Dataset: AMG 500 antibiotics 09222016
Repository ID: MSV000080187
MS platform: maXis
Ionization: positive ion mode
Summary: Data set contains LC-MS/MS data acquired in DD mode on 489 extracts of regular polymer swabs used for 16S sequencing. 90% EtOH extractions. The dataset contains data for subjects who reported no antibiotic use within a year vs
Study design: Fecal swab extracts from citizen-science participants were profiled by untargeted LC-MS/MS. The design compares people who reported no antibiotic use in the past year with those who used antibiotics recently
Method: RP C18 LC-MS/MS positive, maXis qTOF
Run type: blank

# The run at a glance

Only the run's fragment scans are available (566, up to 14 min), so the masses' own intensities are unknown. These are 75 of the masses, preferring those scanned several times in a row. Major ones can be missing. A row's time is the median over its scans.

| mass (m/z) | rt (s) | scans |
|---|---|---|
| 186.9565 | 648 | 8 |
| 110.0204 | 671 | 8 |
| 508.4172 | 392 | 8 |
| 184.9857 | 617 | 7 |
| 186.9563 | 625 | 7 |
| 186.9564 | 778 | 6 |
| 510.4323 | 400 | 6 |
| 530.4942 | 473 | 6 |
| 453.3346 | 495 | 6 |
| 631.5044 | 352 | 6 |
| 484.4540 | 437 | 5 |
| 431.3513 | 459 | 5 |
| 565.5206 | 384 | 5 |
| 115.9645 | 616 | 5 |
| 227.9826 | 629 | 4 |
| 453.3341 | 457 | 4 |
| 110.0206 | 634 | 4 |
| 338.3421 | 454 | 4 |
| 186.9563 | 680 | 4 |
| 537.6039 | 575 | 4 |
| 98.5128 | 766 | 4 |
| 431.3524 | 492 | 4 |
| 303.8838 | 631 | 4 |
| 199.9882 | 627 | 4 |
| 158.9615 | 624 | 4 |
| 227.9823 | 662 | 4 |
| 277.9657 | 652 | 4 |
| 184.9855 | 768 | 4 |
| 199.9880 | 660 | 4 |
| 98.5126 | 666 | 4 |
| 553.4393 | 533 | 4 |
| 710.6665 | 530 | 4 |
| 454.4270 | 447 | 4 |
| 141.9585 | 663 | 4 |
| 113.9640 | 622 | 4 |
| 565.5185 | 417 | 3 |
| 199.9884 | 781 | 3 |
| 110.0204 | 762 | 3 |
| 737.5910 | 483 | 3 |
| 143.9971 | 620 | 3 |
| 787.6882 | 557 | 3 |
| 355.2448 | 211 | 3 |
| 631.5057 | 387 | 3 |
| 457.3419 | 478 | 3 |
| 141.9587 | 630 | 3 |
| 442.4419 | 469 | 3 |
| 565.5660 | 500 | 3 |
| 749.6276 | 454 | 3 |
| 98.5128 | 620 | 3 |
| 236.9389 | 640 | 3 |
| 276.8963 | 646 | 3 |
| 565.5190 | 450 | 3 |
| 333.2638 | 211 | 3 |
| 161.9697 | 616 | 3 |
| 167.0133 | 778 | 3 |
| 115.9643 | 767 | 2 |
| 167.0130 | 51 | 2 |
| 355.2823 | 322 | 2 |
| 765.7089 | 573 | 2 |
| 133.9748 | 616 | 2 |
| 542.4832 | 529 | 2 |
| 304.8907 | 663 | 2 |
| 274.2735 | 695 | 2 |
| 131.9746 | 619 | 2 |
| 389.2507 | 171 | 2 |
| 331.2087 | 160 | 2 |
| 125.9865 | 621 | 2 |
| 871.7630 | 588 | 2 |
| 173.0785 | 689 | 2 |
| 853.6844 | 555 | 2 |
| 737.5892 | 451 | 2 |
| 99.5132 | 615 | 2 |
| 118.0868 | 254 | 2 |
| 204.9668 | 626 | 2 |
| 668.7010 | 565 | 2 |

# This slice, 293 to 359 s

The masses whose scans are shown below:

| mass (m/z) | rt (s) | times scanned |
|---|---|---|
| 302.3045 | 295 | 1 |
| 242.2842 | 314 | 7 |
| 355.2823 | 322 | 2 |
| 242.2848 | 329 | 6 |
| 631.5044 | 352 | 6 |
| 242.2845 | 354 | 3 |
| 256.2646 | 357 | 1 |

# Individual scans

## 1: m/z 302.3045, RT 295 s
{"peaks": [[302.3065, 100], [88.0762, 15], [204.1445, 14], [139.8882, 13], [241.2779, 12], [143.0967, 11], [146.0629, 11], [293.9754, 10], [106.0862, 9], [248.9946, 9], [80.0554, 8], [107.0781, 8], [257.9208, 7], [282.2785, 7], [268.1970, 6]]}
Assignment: Best ion formula, uncertain: C18H40NO2+.

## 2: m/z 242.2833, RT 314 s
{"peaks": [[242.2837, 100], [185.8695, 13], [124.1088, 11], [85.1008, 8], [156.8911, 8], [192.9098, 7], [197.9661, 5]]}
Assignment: Best ion formula, uncertain: C16H36N+.

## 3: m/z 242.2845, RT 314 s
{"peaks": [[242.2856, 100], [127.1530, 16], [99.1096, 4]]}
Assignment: Ion formula C16H36N+; adduct and structure open. A better scan would help confirm this.

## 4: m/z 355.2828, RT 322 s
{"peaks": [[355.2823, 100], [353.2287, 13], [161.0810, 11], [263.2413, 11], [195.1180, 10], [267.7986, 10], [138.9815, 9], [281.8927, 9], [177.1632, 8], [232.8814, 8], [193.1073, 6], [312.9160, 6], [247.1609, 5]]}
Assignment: Ion formula C21H39O4+; adduct and structure open. A better scan would help confirm this.

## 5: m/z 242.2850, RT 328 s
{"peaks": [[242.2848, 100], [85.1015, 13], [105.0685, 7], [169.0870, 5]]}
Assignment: Ion formula C16H36N+; adduct and structure open. A better scan would help confirm this. Estimated probability 0.98.
Peaks: 242.2848 C16H36N+ (precursor); 85.1015 C6H13+

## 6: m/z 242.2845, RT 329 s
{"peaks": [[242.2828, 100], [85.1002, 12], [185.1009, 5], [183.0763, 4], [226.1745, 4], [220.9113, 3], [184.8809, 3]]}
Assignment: Ion formula C16H36N+; adduct and structure open.

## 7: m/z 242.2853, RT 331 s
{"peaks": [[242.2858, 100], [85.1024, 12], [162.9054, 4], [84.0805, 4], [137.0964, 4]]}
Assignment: Best ion formula, uncertain: C16H36N+. A better scan would help confirm this.

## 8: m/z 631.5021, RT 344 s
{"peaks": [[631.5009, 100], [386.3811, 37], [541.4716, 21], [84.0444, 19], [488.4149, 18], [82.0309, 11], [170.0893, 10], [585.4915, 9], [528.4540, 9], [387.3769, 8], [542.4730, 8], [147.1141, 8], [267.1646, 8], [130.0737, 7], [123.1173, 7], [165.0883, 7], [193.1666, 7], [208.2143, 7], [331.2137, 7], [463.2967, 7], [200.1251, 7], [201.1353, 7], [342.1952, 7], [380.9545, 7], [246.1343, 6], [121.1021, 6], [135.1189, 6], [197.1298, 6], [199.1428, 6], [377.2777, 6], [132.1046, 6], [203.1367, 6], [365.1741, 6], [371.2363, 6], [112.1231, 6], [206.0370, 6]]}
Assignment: Unassigned.

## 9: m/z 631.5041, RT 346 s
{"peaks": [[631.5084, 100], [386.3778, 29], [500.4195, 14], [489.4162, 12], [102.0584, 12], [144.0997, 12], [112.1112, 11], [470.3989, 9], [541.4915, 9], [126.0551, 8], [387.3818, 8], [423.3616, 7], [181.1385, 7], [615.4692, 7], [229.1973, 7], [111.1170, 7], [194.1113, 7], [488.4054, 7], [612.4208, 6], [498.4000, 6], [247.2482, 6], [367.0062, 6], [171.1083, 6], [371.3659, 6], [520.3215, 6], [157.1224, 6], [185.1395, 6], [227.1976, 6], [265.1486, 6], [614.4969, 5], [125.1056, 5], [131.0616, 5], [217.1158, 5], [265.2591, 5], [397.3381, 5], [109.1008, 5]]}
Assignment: Unknown.

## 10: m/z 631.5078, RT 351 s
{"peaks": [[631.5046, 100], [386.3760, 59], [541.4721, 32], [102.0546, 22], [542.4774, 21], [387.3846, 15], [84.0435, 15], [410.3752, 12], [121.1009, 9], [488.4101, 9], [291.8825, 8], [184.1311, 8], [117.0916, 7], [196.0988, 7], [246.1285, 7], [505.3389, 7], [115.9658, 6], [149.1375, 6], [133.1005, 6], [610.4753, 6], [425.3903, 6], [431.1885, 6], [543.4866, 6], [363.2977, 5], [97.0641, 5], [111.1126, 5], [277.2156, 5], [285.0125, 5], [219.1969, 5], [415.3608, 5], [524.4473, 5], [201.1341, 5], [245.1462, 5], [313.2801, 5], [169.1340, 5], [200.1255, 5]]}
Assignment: No annotation.

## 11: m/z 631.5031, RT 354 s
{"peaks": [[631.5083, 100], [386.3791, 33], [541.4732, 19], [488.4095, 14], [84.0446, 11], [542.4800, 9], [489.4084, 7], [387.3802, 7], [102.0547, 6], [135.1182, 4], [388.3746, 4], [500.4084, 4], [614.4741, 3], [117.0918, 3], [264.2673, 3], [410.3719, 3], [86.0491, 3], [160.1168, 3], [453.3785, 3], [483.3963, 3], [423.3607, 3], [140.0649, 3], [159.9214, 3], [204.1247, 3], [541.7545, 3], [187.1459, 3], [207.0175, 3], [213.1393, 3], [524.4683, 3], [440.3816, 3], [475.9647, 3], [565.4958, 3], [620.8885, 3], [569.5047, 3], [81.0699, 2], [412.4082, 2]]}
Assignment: Mass differences fit NH3 to 614.4741.

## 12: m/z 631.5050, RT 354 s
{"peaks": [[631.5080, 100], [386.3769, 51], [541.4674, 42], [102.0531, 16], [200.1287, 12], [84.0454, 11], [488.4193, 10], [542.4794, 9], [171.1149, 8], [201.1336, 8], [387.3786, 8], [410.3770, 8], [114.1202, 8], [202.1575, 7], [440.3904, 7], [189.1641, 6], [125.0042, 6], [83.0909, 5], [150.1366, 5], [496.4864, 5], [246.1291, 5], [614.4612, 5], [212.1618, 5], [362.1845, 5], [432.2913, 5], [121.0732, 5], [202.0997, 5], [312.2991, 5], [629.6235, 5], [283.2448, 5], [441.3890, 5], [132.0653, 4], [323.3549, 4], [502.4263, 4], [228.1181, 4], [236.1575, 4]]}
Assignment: No annotation.

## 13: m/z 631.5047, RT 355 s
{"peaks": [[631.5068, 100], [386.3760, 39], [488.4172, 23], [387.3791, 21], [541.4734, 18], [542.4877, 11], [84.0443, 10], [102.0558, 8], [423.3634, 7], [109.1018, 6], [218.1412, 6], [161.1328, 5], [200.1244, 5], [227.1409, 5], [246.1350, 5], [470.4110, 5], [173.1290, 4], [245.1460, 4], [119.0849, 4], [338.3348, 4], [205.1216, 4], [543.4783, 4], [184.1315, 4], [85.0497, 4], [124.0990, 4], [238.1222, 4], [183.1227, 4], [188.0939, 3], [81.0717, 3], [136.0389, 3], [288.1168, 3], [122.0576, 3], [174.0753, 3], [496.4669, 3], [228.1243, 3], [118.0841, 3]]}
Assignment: Unknown.

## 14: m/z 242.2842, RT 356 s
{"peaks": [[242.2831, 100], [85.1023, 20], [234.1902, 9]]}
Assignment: Ion formula C16H36N+; adduct and structure open. A better scan would help confirm this.

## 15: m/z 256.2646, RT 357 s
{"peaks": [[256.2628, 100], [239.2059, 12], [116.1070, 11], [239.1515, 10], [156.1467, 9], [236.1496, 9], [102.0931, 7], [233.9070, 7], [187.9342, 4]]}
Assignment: Ion formula C16H34NO+; adduct and structure open. A better scan would help confirm this.

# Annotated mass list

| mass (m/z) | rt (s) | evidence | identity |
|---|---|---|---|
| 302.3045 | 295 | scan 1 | tentatively C18H40NO2+ |
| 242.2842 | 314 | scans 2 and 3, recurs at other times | tentatively C16H36N+ (perhaps background, or a peak's tail) |
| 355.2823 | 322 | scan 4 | probably C21H39O4+ |
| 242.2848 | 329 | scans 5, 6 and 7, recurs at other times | probably C16H36N+ (perhaps background, or a peak's tail) |
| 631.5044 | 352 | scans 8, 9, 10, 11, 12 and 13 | unknown |
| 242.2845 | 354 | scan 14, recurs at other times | probably C16H36N+ (perhaps background, or a peak's tail) |
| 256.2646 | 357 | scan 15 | probably C16H34NO+ |